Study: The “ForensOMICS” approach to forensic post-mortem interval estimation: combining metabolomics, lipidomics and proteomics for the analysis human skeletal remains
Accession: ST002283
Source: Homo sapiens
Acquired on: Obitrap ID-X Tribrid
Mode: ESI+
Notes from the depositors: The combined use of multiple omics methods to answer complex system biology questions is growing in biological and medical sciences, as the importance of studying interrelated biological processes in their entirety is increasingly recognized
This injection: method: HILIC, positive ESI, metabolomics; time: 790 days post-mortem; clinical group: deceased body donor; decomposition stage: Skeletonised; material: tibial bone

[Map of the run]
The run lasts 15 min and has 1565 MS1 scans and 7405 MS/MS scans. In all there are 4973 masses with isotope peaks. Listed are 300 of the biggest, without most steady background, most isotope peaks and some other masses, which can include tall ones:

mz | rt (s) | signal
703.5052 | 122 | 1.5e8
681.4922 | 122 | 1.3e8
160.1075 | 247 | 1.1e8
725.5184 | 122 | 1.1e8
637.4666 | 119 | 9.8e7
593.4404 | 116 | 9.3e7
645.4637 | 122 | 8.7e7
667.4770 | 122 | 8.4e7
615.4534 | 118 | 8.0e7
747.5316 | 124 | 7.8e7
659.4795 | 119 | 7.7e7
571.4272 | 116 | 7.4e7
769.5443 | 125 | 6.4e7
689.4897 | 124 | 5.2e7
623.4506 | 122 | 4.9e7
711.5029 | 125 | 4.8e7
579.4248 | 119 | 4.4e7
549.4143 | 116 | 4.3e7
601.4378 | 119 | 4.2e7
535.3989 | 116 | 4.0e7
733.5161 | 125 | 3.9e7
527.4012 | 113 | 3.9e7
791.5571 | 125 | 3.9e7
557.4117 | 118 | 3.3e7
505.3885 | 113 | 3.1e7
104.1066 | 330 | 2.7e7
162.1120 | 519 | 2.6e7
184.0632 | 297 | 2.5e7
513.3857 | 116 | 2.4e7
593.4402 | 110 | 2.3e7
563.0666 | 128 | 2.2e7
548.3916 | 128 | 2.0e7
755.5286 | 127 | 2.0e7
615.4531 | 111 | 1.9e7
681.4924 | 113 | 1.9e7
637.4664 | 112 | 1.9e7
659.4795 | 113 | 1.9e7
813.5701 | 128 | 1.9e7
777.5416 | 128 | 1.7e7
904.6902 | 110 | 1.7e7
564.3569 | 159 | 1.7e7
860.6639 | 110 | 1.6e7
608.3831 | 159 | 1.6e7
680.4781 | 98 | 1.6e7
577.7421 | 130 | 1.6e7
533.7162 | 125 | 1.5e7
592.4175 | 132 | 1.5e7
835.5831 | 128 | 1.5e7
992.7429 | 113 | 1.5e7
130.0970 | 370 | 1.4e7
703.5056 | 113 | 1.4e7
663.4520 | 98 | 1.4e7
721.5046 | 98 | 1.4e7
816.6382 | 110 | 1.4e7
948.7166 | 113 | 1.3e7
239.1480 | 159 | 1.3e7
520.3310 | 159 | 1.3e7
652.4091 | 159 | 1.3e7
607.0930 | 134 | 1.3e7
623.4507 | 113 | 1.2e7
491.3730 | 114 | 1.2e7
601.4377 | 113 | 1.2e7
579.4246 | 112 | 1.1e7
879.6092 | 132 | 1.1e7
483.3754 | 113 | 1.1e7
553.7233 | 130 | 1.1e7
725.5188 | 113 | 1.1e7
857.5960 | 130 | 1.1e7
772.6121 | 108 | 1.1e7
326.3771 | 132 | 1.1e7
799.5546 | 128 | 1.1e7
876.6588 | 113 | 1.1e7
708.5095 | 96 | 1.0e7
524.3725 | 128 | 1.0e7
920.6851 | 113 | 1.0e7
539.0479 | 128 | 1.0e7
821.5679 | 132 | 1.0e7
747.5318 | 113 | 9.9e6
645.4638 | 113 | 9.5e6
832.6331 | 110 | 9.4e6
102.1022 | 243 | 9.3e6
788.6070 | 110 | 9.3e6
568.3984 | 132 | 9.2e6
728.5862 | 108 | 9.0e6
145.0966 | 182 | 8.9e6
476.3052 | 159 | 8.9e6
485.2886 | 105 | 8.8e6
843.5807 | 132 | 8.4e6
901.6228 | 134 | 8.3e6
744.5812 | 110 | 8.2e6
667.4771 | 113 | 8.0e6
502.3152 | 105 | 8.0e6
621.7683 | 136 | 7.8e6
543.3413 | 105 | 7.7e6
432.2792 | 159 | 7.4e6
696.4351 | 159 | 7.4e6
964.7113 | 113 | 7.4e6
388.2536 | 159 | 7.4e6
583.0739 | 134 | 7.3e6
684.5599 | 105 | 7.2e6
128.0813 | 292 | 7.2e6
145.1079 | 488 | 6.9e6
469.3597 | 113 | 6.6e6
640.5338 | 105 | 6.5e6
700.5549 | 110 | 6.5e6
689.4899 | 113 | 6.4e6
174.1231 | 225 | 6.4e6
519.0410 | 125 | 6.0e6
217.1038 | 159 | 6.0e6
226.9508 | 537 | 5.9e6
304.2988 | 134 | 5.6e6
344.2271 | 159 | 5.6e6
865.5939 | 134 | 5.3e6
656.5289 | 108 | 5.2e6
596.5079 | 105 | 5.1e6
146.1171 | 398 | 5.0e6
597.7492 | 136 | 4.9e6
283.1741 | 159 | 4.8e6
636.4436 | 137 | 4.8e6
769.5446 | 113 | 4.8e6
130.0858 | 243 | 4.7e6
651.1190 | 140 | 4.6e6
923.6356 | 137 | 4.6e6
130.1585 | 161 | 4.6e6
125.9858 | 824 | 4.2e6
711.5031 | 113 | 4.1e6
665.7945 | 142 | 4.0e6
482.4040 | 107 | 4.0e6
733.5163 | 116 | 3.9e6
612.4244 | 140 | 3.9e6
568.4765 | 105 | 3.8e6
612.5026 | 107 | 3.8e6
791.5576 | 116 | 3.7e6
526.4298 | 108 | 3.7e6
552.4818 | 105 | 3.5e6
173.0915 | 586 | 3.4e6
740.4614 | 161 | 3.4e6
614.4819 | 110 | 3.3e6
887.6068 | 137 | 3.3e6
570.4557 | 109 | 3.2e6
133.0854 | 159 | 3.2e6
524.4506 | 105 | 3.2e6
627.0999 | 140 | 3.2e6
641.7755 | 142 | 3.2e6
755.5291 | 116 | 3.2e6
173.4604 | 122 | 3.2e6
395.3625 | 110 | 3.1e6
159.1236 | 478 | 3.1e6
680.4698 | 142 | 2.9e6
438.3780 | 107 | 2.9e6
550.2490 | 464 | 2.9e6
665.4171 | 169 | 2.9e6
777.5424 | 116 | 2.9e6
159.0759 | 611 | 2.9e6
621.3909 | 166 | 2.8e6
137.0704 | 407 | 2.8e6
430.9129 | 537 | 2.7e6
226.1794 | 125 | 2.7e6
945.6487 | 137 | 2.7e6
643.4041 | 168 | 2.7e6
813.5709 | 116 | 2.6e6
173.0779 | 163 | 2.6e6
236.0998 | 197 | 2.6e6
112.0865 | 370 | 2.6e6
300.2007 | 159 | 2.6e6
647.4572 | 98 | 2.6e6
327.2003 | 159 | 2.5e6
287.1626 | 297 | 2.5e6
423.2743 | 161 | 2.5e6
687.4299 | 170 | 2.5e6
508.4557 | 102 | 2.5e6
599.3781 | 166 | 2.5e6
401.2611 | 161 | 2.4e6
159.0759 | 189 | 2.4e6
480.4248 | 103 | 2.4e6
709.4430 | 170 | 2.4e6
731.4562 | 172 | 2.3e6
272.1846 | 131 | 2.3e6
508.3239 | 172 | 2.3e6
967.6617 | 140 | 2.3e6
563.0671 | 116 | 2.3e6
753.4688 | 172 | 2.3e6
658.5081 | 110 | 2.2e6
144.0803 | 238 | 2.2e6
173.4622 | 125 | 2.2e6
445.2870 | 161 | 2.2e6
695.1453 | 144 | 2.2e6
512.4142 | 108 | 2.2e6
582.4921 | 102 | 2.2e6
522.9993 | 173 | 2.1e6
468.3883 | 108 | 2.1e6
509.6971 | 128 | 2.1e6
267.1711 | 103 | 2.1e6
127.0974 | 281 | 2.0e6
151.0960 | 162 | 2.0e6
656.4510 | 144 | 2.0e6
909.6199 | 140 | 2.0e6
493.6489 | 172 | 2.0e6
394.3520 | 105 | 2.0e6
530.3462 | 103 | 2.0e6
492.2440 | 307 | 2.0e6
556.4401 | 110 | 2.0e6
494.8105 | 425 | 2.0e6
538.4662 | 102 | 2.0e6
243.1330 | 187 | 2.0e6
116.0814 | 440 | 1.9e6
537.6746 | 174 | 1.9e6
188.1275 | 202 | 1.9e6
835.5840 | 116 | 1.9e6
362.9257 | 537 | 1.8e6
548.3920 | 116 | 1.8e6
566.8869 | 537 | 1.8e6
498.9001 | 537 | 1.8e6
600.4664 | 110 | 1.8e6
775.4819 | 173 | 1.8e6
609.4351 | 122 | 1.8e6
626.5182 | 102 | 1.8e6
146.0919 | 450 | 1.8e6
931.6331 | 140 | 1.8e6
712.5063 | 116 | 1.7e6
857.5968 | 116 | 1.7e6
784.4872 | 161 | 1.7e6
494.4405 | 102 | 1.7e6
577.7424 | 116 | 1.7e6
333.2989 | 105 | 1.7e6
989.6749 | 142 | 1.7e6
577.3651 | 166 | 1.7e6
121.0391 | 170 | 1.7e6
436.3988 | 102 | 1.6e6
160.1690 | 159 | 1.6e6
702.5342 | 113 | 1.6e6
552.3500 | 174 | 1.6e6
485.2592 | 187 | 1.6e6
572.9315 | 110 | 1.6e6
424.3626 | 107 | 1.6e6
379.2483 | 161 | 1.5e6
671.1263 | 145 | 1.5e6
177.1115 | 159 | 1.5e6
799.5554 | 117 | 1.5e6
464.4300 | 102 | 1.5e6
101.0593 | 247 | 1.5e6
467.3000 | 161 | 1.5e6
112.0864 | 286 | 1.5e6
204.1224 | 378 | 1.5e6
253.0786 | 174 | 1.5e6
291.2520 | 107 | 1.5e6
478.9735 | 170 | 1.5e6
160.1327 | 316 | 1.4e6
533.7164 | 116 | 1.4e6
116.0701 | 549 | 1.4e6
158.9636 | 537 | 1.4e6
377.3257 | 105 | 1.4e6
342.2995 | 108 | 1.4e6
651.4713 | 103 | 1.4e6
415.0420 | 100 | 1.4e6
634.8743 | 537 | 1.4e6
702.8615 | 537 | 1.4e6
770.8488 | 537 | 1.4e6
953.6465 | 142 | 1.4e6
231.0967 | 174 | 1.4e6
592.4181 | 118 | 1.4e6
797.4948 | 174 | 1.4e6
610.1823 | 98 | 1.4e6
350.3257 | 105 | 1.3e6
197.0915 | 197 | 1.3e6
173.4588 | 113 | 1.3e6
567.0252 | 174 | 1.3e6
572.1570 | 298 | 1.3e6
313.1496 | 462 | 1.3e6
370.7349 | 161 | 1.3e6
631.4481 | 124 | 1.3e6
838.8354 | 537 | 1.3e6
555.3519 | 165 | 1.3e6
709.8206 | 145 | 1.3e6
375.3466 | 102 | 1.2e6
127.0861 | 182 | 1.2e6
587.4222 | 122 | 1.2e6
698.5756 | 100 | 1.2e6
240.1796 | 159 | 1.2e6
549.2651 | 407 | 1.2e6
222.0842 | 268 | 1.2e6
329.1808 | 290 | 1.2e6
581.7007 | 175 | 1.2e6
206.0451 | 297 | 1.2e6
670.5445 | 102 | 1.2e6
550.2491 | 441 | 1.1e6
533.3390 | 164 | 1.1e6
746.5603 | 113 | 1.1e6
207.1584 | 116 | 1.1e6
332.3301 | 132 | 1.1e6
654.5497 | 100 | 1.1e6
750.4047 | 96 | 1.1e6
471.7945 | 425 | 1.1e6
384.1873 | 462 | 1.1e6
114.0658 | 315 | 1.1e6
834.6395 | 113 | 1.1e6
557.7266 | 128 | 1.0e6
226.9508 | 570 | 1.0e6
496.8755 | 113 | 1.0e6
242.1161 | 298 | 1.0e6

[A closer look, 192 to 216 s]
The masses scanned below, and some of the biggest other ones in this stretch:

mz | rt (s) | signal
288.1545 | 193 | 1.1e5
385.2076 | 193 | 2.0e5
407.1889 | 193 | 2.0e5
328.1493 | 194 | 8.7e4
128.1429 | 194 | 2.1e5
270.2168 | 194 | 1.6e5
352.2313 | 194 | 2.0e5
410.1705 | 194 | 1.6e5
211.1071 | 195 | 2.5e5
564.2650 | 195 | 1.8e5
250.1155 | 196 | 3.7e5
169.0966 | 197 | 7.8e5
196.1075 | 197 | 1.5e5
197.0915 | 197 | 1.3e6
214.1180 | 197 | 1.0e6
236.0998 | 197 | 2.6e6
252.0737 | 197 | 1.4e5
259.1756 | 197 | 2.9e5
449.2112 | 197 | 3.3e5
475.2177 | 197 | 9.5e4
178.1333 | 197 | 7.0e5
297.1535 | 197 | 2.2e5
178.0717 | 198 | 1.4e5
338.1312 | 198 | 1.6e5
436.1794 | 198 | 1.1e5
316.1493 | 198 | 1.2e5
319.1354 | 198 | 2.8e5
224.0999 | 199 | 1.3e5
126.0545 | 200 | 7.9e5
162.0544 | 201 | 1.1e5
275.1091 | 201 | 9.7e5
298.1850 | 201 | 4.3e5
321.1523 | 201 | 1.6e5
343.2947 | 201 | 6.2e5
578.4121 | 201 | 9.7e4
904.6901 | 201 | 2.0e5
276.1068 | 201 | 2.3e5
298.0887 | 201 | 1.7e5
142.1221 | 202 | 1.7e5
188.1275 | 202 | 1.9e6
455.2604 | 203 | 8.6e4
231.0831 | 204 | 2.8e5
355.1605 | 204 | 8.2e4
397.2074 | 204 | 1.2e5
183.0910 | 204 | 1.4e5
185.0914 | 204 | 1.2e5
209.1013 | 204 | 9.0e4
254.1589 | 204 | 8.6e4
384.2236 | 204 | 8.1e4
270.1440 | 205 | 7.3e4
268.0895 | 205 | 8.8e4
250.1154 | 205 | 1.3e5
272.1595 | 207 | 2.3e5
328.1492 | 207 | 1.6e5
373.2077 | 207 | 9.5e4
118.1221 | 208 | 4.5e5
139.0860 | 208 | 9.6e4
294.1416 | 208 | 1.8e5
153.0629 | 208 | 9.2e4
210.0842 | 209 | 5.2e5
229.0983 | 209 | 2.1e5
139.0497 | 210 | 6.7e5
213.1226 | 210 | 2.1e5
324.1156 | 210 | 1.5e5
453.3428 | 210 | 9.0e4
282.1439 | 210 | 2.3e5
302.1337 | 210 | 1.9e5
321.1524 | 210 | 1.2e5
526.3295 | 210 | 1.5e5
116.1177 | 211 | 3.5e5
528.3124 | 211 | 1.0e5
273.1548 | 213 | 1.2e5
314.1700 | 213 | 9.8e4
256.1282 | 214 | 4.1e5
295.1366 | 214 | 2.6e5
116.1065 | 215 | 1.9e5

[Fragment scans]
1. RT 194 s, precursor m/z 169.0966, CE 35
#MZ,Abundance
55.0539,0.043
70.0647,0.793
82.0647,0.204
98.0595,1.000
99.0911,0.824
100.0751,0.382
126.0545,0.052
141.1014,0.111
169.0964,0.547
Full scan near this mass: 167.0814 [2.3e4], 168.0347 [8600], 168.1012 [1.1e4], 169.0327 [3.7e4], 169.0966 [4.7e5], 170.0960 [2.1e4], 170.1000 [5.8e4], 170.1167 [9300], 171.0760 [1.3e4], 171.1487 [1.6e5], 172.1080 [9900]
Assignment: Ion formula C8H13N2O2+; adduct and structure open.
Peak assignments:
- m/z 55.0539 C4H7+ loss of C4H6N2O2
- m/z 70.0647 C4H8N+ loss of C4H5NO2
- m/z 82.0647 C5H8N+ loss of C3H5NO2
- m/z 98.0595 C5H8NO+ loss of C3H5NO
- m/z 99.0911 C5H11N2+ loss of C3H2O2
- m/z 100.0751 C5H10NO+ loss of C3H3NO
- m/z 126.0545 C6H8NO2+ loss of C2H5N
- m/z 141.1014 C7H13N2O+ loss of CO
- m/z 169.0964 C8H13N2O2+ (precursor)

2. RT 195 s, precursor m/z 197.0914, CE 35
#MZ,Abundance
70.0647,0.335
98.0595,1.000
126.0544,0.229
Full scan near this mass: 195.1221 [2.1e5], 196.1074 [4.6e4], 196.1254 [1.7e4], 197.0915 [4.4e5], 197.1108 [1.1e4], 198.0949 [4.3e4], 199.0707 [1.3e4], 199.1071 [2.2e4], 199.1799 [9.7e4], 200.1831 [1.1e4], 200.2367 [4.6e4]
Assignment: Ion formula C9H13N2O3+; adduct and structure open.
Peak assignments:
- m/z 70.0647 C4H8N+ loss of C5H5NO3
- m/z 98.0595 C5H8NO+ loss of C4H5NO2
- m/z 126.0544 C6H8NO2+ loss of C3H5NO
Possible structures for C9H14N2O4 [M+H-H2O]+ (probability):
- 2-[[2-(2-oxopyrrolidin-1-yl)acetyl]amino]propanoic acid, CC(NC(=O)CN1CCCC1=O)C(=O)O: 0.23
- none of these: 0.77

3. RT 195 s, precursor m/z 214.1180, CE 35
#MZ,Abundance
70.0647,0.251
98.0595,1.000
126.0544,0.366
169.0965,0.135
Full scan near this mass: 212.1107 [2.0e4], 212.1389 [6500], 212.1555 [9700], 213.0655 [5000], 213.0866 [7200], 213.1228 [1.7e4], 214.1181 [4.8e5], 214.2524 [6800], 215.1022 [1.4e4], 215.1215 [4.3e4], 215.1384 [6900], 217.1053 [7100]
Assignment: Ion C9H16N3O3+, likely [M+H]+ of C9H15N3O3; structure open.
Peak assignments:
- m/z 70.0647 C4H8N+ loss of C5H8N2O3
- m/z 98.0595 C5H8NO+ loss of C4H8N2O2
- m/z 126.0544 C6H8NO2+ loss of C3H8N2O
- m/z 169.0965 C8H13N2O2+ loss of CH3NO
Possible structures for C9H15N3O3 [M+H]+ (probability):
- CC(NC(=O)C1CCCN1C=O)C(N)=O (in silico): 0.13
- 2-[[2-(2-oxopyrrolidin-1-yl)acetyl]amino]propanamide, CC(NC(=O)CN1CCCC1=O)C(N)=O: 0.08
- none of these: 0.79

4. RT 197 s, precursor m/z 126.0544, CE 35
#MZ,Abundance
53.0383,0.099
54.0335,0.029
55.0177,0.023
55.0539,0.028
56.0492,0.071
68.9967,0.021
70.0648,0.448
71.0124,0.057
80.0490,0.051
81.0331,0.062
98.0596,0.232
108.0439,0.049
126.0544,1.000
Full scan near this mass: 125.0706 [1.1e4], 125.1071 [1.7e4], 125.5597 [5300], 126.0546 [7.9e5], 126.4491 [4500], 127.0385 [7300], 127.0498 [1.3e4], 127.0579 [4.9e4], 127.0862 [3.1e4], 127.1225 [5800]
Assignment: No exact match. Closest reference: 4-Methylcatechol, Cc1ccc(O)c(O)c1 ([M+H]+ 125.0597), shifted by +0.9952 (+N -CH). Likely C6H7NO2, observed as [M+H]+. The formula is firmer than the structure.
Peak assignments:
- m/z 53.0383 C4H5+ loss of C2H3NO2
- m/z 54.0335 C3H4N+ loss of C3H4O2
- m/z 55.0177 C3H3O+ loss of C3H5NO
- m/z 55.0539 C4H7+ loss of C2HNO2
- m/z 56.0492 C3H6N+ loss of C3H2O2
- m/z 68.9967 C3HO2+ loss of C3H7N
- m/z 70.0648 C4H8N+ loss of C2O2
- m/z 80.0490 C5H6N+ loss of CH2O2
- m/z 98.0596 C5H8NO+ loss of CO
- m/z 108.0439 C6H6NO+ loss of H2O
- m/z 126.0544 C6H8NO2+ (precursor)

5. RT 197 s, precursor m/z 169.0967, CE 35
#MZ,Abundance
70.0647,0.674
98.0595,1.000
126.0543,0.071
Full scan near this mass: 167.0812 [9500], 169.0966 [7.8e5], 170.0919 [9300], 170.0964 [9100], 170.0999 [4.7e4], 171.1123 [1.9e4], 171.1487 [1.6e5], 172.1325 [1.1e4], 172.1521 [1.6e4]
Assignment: Comes out with scan 3, which has this ion among its fragments, so it may be a piece broken off in the ion source. Going by this scan only: Ion formula C8H13N2O2+; adduct and structure open.
Peak assignments:
- m/z 70.0647 C4H8N+ loss of C4H5NO2
- m/z 98.0595 C5H8NO+ loss of C3H5NO
- m/z 126.0543 C6H8NO2+ loss of C2H5N

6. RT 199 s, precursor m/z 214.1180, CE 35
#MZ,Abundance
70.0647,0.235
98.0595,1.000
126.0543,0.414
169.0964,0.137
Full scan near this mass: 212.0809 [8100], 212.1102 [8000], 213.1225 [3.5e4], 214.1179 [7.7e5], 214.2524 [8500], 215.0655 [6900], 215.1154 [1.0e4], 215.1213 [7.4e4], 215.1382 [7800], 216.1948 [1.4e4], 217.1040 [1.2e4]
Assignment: Ion C9H16N3O3+, likely [M+H]+ of C9H15N3O3; structure open.
Peak assignments:
- m/z 70.0647 C4H8N+ loss of C5H8N2O3
- m/z 98.0595 C5H8NO+ loss of C4H8N2O2
- m/z 126.0543 C6H8NO2+ loss of C3H8N2O
- m/z 169.0964 C8H13N2O2+ loss of CH3NO
Possible structures for C9H15N3O3 [M+H]+ (probability):
- CC(NC(=O)C1CCCN1C=O)C(N)=O (in silico): 0.13
- 2-[[2-(2-oxopyrrolidin-1-yl)acetyl]amino]propanamide, CC(NC(=O)CN1CCCC1=O)C(N)=O: 0.08
- none of these: 0.79

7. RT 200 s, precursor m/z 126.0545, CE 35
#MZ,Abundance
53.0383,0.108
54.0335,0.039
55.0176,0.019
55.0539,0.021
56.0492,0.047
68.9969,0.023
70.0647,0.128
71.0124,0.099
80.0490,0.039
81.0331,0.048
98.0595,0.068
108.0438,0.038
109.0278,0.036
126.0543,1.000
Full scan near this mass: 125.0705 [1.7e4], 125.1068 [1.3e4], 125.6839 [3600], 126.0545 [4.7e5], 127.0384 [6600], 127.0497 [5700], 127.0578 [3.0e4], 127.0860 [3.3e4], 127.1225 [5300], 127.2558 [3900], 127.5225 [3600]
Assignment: Ion formula C6H8NO2+; adduct and structure open.
Peak assignments:
- m/z 53.0383 C4H5+ loss of C2H3NO2
- m/z 54.0335 C3H4N+ loss of C3H4O2
- m/z 55.0176 C3H3O+ loss of C3H5NO
- m/z 55.0539 C4H7+ loss of C2HNO2
- m/z 56.0492 C3H6N+ loss of C3H2O2
- m/z 68.9969 C3HO2+ loss of C3H7N
- m/z 70.0647 C4H8N+ loss of C2O2
- m/z 71.0124 C3H3O2+ loss of C3H5N
- m/z 80.0490 C5H6N+ loss of CH2O2
- m/z 81.0331 C5H5O+ loss of CH3NO
- m/z 98.0595 C5H8NO+ loss of CO
- m/z 108.0438 C6H6NO+ loss of H2O
- m/z 109.0278 C6H5O2+ loss of NH3
- m/z 126.0543 C6H8NO2+ (precursor)

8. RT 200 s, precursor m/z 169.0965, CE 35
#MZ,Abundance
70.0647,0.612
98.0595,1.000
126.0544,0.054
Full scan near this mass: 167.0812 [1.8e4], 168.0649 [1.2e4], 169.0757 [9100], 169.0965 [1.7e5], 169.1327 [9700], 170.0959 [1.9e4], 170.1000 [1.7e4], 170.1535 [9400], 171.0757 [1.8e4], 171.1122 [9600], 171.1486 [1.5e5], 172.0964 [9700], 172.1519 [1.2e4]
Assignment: Comes out with scan 3, whose fragments include this mass, so it may be a piece broken off in the ion source. Going by this scan only: Ion formula C8H13N2O2+; adduct and structure open.
Peak assignments:
- m/z 70.0647 C4H8N+ loss of C4H5NO2
- m/z 98.0595 C5H8NO+ loss of C3H5NO
- m/z 126.0544 C6H8NO2+ loss of C2H5N

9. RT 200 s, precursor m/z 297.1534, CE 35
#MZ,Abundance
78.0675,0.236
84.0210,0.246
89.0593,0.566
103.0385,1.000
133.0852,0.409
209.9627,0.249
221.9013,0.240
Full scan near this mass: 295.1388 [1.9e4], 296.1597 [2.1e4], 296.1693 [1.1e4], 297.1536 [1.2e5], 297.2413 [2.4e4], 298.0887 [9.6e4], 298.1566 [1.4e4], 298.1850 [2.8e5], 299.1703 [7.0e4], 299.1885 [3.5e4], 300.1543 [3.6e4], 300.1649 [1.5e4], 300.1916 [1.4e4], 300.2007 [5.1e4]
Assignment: Ion formula C12H25O8+; adduct and structure open.
Peak assignments:
- m/z 89.0593 C4H9O2+
- m/z 103.0385 C4H7O3+ loss of C8H18O5
- m/z 133.0852 C6H13O3+ loss of C6H12O5

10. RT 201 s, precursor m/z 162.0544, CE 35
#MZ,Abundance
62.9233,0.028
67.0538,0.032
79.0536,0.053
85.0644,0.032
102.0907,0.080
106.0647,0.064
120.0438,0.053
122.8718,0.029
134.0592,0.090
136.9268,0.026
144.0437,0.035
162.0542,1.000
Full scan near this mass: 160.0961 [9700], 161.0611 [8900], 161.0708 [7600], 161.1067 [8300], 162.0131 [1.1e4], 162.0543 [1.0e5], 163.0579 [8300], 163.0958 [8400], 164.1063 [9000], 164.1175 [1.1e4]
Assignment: Ion C9H8NO2+, likely [M+H]+ of C9H7NO2; structure open.
Peak assignments:
- m/z 79.0536 C6H7+ loss of C3HNO2
- m/z 106.0647 C7H8N+ loss of C2O2
- m/z 120.0438 C7H6NO+ loss of C2H2O
- m/z 134.0592 C8H8NO+ loss of CO
- m/z 144.0437 C9H6NO+ loss of H2O
- m/z 162.0542 C9H8NO2+ (precursor)
Possible structures for C9H7NO2 [M+H]+ (probability):
- Quinoline-4,8-diol, Oc1ccnc2c(O)cccc12: 0.18
- none of these: 0.82

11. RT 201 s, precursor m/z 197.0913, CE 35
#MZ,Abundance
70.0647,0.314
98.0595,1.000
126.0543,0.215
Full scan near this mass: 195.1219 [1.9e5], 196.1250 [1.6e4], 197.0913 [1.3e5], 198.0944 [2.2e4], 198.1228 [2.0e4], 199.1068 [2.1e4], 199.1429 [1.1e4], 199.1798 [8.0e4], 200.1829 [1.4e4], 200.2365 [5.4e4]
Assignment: Comes out with scan 3, and together they fit one molecule, C9H15N3O3, as [M+H]+ there and [M+H-NH3]+ here. That would make the ion C9H13N2O3+.
Peak assignments:
- m/z 70.0647 C4H8N+ loss of C5H5NO3
- m/z 98.0595 C5H8NO+ loss of C4H5NO2
- m/z 126.0543 C6H8NO2+ loss of C3H5NO
Possible structures for C9H14N2O4 [M+H-H2O]+ (probability):
- 2-[[2-(2-oxopyrrolidin-1-yl)acetyl]amino]propanoic acid, CC(NC(=O)CN1CCCC1=O)C(=O)O: 0.23
- none of these: 0.77

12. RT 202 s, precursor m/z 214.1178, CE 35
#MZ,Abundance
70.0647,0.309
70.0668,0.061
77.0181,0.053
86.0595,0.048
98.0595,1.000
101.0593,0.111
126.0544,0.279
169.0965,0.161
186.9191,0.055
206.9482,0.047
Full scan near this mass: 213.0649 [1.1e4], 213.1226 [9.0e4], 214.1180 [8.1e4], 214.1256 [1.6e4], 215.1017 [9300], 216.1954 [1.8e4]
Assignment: Ion formula C9H16N3O3+; adduct and structure open.
Peak assignments:
- m/z 70.0647 C4H8N+ loss of C5H8N2O3
- m/z 86.0595 C4H8NO+ loss of C5H8N2O2
- m/z 98.0595 C5H8NO+ loss of C4H8N2O2
- m/z 101.0593 C5H9O2+ loss of C4H7N3O
- m/z 126.0544 C6H8NO2+ loss of C3H8N2O
- m/z 169.0965 C8H13N2O2+ loss of CH3NO

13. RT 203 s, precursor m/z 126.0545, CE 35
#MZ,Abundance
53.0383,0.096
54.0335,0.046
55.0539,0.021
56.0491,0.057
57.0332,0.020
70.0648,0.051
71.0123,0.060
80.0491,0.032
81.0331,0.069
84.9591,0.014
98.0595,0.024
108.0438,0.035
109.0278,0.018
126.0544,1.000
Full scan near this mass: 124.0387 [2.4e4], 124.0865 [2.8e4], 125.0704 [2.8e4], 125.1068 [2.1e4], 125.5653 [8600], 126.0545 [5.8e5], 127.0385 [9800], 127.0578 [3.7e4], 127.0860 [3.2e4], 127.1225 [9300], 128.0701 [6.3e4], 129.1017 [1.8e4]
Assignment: Ion formula C6H8NO2+; adduct and structure open.
Peak assignments:
- m/z 53.0383 C4H5+ loss of C2H3NO2
- m/z 54.0335 C3H4N+ loss of C3H4O2
- m/z 55.0539 C4H7+ loss of C2HNO2
- m/z 56.0491 C3H6N+ loss of C3H2O2
- m/z 57.0332 C3H5O+ loss of C3H3NO
- m/z 70.0648 C4H8N+ loss of C2O2
- m/z 71.0123 C3H3O2+ loss of C3H5N
- m/z 80.0491 C5H6N+ loss of CH2O2
- m/z 81.0331 C5H5O+ loss of CH3NO
- m/z 98.0595 C5H8NO+ loss of CO
- m/z 108.0438 C6H6NO+ loss of H2O
- m/z 109.0278 C6H5O2+ loss of NH3
- m/z 126.0544 C6H8NO2+ (precursor)

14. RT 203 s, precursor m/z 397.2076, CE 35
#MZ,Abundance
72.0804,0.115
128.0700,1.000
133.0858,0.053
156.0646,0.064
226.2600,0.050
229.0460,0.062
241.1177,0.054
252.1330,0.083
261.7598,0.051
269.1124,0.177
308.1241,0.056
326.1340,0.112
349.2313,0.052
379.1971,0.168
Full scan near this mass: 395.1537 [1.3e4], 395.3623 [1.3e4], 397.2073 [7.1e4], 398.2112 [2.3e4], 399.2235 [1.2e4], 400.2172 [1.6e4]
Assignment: Tentative composition C18H29N4O6+.
Peak assignments:
- m/z 72.0804 C4H10N+
- m/z 128.0700 C6H10NO2+
- m/z 133.0858 C6H13O3+
- m/z 156.0646 C7H10NO3+
- m/z 241.1177 C11H17N2O4+ loss of C7H12N2O2
- m/z 252.1330 C12H18N3O3+ loss of C6H11NO3
- m/z 269.1124 C12H17N2O5+ loss of C6H12N2O

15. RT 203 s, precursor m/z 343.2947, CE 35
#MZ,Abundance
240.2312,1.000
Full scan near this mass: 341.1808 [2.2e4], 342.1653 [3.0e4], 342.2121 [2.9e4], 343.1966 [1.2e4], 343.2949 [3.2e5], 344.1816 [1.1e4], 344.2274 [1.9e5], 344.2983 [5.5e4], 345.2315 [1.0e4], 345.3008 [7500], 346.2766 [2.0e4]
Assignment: Lauramidopropyl betaine, C19H39N2O3, [M]+, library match (level 2). SMILES CCCCCCCCCCCC(=O)NCCC[N+](C)(C)CC(=O)O The spectrum does not place double bonds or branches.
Peak assignments:
- m/z 240.2312 C15H30NO+ loss of C4H9NO2

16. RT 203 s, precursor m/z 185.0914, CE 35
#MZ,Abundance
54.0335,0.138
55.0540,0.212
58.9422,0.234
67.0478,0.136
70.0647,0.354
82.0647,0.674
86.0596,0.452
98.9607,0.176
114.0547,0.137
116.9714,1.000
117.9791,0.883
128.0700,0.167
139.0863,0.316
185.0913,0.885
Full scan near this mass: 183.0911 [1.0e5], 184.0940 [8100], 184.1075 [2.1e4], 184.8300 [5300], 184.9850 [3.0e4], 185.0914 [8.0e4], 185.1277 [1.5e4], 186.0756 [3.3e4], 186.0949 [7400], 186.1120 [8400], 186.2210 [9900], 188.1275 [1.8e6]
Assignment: Tentative composition C8H13N2O3+.

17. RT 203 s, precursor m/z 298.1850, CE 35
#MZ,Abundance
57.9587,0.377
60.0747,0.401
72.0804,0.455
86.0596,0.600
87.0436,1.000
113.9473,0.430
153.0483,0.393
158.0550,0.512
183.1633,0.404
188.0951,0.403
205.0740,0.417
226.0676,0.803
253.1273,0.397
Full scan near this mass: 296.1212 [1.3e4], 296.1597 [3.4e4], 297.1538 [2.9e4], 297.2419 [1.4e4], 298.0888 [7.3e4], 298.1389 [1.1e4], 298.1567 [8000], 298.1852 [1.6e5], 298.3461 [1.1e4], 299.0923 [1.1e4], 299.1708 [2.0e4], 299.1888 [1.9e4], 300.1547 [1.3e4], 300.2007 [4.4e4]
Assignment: Ion formula C12H28NO7+; adduct and structure open. A better scan would help confirm this.

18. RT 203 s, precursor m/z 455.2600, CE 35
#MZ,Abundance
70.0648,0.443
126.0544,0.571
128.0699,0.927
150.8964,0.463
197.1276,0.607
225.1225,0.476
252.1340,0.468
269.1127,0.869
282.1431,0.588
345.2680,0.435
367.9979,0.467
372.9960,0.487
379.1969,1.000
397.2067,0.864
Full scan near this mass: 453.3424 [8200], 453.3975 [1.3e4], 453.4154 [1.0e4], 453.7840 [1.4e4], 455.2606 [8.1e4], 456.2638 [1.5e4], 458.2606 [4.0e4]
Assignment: Ion C20H35N6O6+, likely [2M+H]+ of C10H17N3O3; structure open. This ion alone may not settle the call.
Peak assignments:
- m/z 70.0648 C4H8N+
- m/z 126.0544 C6H8NO2+
- m/z 128.0699 C6H10NO2+
- m/z 197.1276 C10H17N2O2+
- m/z 225.1225 C11H17N2O3+
- m/z 252.1340 C14H20O4+•
- m/z 269.1127 C12H17N2O5+ loss of C8H18N4O
- m/z 282.1431 C13H20N3O4+ loss of C7H15N3O2
- m/z 397.2067 C18H29N4O6+ loss of C2H6N2

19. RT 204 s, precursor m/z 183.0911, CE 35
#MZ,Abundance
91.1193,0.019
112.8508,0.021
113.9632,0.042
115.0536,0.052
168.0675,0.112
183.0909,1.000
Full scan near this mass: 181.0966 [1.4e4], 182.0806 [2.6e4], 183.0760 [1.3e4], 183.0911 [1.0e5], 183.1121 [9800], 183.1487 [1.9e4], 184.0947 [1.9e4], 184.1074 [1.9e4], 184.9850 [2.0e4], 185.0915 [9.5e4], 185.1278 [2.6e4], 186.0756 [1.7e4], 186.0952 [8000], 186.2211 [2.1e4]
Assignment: [M+H]+ of C12H10N2; a weak lead is Harman, Cc1nccc2c1[nH]c1ccccc12 or something close to it.
Peak assignments:
- m/z 115.0536 C9H7+ loss of C3H4N2
- m/z 168.0675 C11H8N2+•
- m/z 183.0909 C12H11N2+ (precursor)
Possible structures for C12H10N2 [M+H]+ (probability):
- Harman, Cc1nccc2c1[nH]c1ccccc12: 0.48
- Marinoquinoline A, Cc1nc2ccccc2c2cc[nH]c12: 0.05
- 5-methyl-9H-pyrido[2,3-b]indole, Cc1cccc2[nH]c3ncccc3c12: 0.05
- none of these: 0.42

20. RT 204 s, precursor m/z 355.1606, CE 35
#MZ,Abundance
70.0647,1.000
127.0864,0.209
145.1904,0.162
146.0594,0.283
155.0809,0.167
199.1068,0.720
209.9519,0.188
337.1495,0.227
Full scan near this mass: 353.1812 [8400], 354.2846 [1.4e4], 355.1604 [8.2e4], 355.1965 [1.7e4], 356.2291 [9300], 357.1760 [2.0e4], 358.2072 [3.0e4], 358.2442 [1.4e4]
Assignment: Losses from the precursor: H2O to 337.1495. Ranked ion formulas (unconfirmed): C15H23N4O6+, score 0.43. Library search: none.

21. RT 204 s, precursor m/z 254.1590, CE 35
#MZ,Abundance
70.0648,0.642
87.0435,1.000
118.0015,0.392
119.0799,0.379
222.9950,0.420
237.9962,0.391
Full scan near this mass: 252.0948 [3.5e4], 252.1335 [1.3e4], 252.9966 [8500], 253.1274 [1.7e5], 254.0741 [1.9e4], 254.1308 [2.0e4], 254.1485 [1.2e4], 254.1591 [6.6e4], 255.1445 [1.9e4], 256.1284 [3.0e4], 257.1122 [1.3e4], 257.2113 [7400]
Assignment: Tentative composition C10H24NO6+. A better scan would help confirm this.
Peak assignments:
- m/z 70.0648 C4H8N+
- m/z 87.0435 C4H7O2+

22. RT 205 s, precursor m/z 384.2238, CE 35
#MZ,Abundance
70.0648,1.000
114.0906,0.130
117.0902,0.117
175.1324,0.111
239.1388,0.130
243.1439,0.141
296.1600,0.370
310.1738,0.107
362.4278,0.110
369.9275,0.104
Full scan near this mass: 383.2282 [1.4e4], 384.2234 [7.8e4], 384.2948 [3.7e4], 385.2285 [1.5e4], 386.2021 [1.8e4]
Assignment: Tentative composition C17H30N5O5+.
Peak assignments:
- m/z 70.0648 C4H8N+
- m/z 114.0906 C6H12NO+
- m/z 117.0902 C6H13O2+
- m/z 175.1324 C9H19O3+
- m/z 239.1388 C12H19N2O3+ loss of C5H11N3O2
- m/z 243.1439 C10H19N4O3+ loss of C7H11NO2
- m/z 310.1738 C15H24N3O4+ loss of C2H6N2O

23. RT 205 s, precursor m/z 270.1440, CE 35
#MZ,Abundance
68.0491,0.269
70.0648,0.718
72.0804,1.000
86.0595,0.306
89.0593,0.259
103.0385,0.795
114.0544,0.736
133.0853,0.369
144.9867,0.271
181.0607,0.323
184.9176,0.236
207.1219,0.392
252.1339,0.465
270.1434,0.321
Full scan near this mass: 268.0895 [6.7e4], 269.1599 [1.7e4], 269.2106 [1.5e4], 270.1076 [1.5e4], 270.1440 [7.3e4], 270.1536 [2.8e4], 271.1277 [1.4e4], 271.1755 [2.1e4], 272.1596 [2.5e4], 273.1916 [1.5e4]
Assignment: Ion C12H20N3O4+, likely [M+H]+ of C12H19N3O4; structure open.
Peak assignments:
- m/z 68.0491 C4H6N+
- m/z 70.0648 C4H8N+
- m/z 72.0804 C4H10N+ loss of C8H10N2O4
- m/z 86.0595 C4H8NO+ loss of C8H12N2O3
- m/z 89.0593 C4H9O2+ loss of C8H11N3O2
- m/z 103.0385 C4H7O3+ loss of C8H13N3O
- m/z 114.0544 C5H8NO2+ loss of C7H12N2O2
- m/z 133.0853 C6H13O3+ loss of C6H7N3O
- m/z 181.0607 C8H9N2O3+ loss of C4H11NO
- m/z 252.1339 C12H18N3O3+ loss of H2O
- m/z 270.1434 C12H20N3O4+ (precursor)

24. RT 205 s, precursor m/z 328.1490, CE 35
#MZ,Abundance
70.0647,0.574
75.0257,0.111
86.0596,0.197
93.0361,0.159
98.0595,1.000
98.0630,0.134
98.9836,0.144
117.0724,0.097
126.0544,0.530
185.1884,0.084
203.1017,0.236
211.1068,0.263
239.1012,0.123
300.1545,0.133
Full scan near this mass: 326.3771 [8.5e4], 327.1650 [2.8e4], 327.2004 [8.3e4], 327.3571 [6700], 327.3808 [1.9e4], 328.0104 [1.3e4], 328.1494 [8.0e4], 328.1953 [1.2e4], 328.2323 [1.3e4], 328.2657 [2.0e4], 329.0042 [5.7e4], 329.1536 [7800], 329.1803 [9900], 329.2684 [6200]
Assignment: Ion C14H22N3O6+, likely [M+H]+ of C14H21N3O6; structure open.
Peak assignments:
- m/z 70.0647 C4H8N+
- m/z 86.0596 C4H8NO+
- m/z 98.0595 C5H8NO+
- m/z 126.0544 C6H8NO2+
- m/z 203.1017 C8H15N2O4+ loss of C6H7NO2
- m/z 211.1068 C10H15N2O3+ loss of C4H7NO3
- m/z 239.1012 C11H15N2O4+ loss of C3H7NO2
- m/z 300.1545 C13H22N3O5+ loss of CO
Possible structures for C14H21N3O6 [M+H]+ (probability):
- CC(NC(=O)C1CC(O)CN1C(=O)C1CCCN1C=O)C(=O)O (in silico): 0.22
- none of these: 0.78

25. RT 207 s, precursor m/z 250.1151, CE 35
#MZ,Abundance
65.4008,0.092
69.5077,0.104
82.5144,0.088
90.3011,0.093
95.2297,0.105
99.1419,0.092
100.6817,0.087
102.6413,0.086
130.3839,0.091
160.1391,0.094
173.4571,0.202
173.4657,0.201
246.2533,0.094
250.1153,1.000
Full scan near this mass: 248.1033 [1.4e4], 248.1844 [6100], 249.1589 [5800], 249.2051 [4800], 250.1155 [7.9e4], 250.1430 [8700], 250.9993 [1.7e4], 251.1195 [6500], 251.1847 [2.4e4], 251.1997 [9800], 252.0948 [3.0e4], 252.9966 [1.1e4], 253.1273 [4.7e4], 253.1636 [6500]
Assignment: Ion formula C10H17N3NaO3+; adduct and structure open. This ion alone may not settle the call.

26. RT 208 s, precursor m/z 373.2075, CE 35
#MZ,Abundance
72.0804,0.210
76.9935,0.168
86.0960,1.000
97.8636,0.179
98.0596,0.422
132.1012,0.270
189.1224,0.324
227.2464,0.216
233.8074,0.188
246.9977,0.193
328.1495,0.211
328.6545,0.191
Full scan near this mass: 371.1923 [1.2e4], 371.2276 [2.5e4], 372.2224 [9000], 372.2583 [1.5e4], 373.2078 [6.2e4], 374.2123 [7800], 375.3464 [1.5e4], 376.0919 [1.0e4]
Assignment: Losses from the precursor: C2H7N to 328.1495. No confident formula. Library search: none.

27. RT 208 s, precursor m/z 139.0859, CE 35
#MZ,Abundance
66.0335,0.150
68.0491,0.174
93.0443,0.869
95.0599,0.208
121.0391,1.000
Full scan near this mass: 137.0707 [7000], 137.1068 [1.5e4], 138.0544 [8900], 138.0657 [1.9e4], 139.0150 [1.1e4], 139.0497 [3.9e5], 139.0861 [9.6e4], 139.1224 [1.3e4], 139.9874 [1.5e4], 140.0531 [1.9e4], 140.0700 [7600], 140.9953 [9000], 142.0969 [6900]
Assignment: Ion C7H11N2O+, likely [M+H]+ of C7H10N2O; structure open. The spectrum may be mixed.
Peak assignments:
- m/z 66.0335 C4H4N+ loss of C3H7NO
- m/z 68.0491 C4H6N+ loss of C3H5NO
- m/z 93.0443 C5H5N2+ loss of C2H6O
- m/z 95.0599 C5H7N2+ loss of C2H4O

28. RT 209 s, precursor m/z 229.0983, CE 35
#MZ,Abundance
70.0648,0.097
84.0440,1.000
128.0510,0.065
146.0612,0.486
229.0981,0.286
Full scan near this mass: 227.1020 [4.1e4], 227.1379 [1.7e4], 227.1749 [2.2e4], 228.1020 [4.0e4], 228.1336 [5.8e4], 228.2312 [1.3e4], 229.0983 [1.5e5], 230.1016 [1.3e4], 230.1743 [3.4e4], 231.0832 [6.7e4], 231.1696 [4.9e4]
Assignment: No confident formula. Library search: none.

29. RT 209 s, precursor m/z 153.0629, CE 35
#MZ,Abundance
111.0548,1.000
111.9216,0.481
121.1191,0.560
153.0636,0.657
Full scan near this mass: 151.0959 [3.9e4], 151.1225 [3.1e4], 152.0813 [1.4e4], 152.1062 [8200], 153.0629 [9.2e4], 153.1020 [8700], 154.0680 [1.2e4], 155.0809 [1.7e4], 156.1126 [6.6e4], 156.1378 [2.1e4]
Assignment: Ion formula C5H10N2NaO2+; adduct and structure open. This ion alone may not settle the call.

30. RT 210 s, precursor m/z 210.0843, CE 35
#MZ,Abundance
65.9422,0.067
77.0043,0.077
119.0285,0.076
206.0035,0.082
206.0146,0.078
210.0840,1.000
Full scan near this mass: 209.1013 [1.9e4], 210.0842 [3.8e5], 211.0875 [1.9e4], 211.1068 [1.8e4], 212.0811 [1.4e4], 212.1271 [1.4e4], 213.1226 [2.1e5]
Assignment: Tentative composition C7H13N3NaO3+. This ion alone may not settle the call.

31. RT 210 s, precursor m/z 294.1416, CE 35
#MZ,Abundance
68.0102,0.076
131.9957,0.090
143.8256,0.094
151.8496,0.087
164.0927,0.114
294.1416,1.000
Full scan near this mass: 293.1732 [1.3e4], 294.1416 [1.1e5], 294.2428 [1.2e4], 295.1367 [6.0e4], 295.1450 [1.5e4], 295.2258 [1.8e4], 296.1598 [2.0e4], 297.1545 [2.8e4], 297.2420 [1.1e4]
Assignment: Ion formula C12H21N3NaO4+; adduct and structure open. This ion alone may not settle the call.

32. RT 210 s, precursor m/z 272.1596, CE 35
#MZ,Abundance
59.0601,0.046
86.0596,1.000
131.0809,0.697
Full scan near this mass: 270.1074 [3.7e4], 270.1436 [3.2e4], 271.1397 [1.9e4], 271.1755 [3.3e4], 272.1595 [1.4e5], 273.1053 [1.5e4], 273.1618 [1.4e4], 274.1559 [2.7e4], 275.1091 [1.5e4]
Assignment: Ion C12H22N3O4+, likely [M+H]+ of C12H21N3O4; structure open. Class: Carboxylic acids and derivatives.
Peak assignments:
- m/z 59.0601 C2H7N2+
- m/z 86.0596 C4H8NO+ loss of C8H14N2O3
- m/z 131.0809 C5H11N2O2+ loss of C7H11NO2

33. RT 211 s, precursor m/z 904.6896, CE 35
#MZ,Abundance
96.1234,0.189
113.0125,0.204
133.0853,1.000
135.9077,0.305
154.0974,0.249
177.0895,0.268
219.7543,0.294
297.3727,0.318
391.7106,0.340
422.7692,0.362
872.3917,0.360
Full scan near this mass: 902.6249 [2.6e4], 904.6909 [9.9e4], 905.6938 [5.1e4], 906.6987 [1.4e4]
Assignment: Tentative composition C46H98NO15+. A better scan would help confirm this. Much of the strong signal is not assigned to this ion.

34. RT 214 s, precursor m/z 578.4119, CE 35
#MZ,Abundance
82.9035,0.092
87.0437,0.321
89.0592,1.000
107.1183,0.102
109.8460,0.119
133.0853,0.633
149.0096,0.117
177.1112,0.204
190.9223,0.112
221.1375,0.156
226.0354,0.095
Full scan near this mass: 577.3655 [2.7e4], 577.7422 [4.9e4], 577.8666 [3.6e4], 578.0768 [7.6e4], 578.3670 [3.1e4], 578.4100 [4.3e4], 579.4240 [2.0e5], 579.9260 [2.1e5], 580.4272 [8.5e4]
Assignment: No confident formula. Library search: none. The spectrum may be mixed.

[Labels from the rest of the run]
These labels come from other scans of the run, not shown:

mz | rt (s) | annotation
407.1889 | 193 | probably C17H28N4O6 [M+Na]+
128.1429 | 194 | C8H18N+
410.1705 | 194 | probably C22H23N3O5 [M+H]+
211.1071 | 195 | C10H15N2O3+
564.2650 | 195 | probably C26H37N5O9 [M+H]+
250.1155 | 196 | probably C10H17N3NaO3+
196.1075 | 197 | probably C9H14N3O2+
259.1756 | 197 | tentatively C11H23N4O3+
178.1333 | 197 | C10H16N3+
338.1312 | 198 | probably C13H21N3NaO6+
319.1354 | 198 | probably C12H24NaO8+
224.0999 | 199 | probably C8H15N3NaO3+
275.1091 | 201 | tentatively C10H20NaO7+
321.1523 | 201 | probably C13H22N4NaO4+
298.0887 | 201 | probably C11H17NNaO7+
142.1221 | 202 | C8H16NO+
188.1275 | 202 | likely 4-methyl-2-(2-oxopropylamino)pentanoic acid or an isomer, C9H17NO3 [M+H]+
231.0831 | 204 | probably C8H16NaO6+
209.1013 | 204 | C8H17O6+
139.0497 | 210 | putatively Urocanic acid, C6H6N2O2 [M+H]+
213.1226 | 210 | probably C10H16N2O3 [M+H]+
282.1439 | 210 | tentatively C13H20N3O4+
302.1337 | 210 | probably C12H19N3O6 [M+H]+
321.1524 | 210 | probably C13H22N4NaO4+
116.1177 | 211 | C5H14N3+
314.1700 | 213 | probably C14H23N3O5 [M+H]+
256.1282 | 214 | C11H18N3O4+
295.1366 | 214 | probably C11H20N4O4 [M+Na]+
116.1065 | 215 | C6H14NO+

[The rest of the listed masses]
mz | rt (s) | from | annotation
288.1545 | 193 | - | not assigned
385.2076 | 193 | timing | probably [M+H]+ of the molecule that gives 407.1889 (C17H28N4O6)
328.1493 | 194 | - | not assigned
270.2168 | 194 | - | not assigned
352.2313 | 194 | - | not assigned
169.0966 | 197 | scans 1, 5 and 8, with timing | C8H13N2O2+, probably an in-source fragment of the molecule that gives 214.1180 (C9H15N3O3)
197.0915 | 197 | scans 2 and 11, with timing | probably [M+H-NH3]+ of the molecule that gives 214.1180 (C9H15N3O3)
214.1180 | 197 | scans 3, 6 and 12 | probably C9H15N3O3 [M+H]+
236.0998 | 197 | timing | probably [M+Na]+ of the molecule that gives 214.1180 (C9H15N3O3)
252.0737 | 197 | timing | probably [M+K]+ of the molecule that gives 214.1180 (C9H15N3O3)
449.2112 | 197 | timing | probably [2M+Na]+ of the molecule that gives 214.1180 (C9H15N3O3)
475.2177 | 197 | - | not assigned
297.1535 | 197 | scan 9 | C12H25O8+
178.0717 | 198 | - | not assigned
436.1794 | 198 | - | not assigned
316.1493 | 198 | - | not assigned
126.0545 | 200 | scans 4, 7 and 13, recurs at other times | probably C6H7NO2 [M+H]+ (perhaps background, or a peak's tail)
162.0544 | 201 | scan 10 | probably C9H7NO2 [M+H]+
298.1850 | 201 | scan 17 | probably C12H28NO7+
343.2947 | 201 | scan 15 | putatively Lauramidopropyl betaine or an isomer, C19H39N2O3 [M]+, usually a lab contaminant
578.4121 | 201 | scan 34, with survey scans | probably an isotope peak of 578.0768
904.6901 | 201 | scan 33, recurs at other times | tentatively C46H98NO15+ (the spectrum may be mixed) (perhaps background, or a peak's tail)
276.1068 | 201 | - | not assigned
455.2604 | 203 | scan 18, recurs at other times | probably C10H17N3O3 [2M+H]+ (perhaps background, or a peak's tail)
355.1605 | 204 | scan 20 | not assigned
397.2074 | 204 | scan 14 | tentatively C18H29N4O6+
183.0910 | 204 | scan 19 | tentatively Harman or an isomer, C12H10N2 [M+H]+
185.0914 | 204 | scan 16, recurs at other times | tentatively C8H13N2O3+ (perhaps background, or a peak's tail)
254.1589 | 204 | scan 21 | tentatively C10H24NO6+
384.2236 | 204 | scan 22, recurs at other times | tentatively C17H30N5O5+ (perhaps background, or a peak's tail)
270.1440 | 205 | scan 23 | probably C12H19N3O4 [M+H]+
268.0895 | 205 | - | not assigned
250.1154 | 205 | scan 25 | probably C10H17N3NaO3+
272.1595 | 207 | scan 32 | probably C12H21N3O4 [M+H]+
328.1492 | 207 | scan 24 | probably C14H21N3O6 [M+H]+
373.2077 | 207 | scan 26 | not assigned
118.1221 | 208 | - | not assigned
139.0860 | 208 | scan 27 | probably C7H10N2O [M+H]+ (the spectrum may be mixed)
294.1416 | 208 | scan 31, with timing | probably [M+Na]+ of the molecule that gives 272.1595 (C12H21N3O4)
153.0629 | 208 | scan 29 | probably C5H10N2NaO2+
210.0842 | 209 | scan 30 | tentatively C7H13N3NaO3+
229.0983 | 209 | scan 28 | not assigned
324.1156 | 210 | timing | probably [M+Na]+ of the molecule that gives 302.1337 (C12H19N3O6)
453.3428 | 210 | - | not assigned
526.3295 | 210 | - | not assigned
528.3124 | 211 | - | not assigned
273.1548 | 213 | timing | probably [M+H]+ of the molecule that gives 295.1366 (C11H20N4O4)

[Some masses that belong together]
- At 193 s, 2 masses probably come from one molecule, C17H28N4O6: 407.1889 [M+Na]+ and 385.2076 [M+H]+.
- At 197 s, 6 masses probably come from one molecule, C9H15N3O3: 214.1180 [M+H]+, 236.0998 [M+Na]+, 252.0737 [M+K]+, 449.2112 [2M+Na]+, 197.0915 [M+H-NH3]+ and 169.0966 fragment.
- At 207 s, 2 masses probably come from one molecule, C12H21N3O4: 272.1595 [M+H]+ and 294.1416 [M+Na]+.
- At 210 s, 2 masses probably come from one molecule, C12H19N3O6: 302.1337 [M+H]+ and 324.1156 [M+Na]+.
- At 214 s, 2 masses probably come from one molecule, C11H20N4O4: 295.1366 [M+Na]+ and 273.1548 [M+H]+.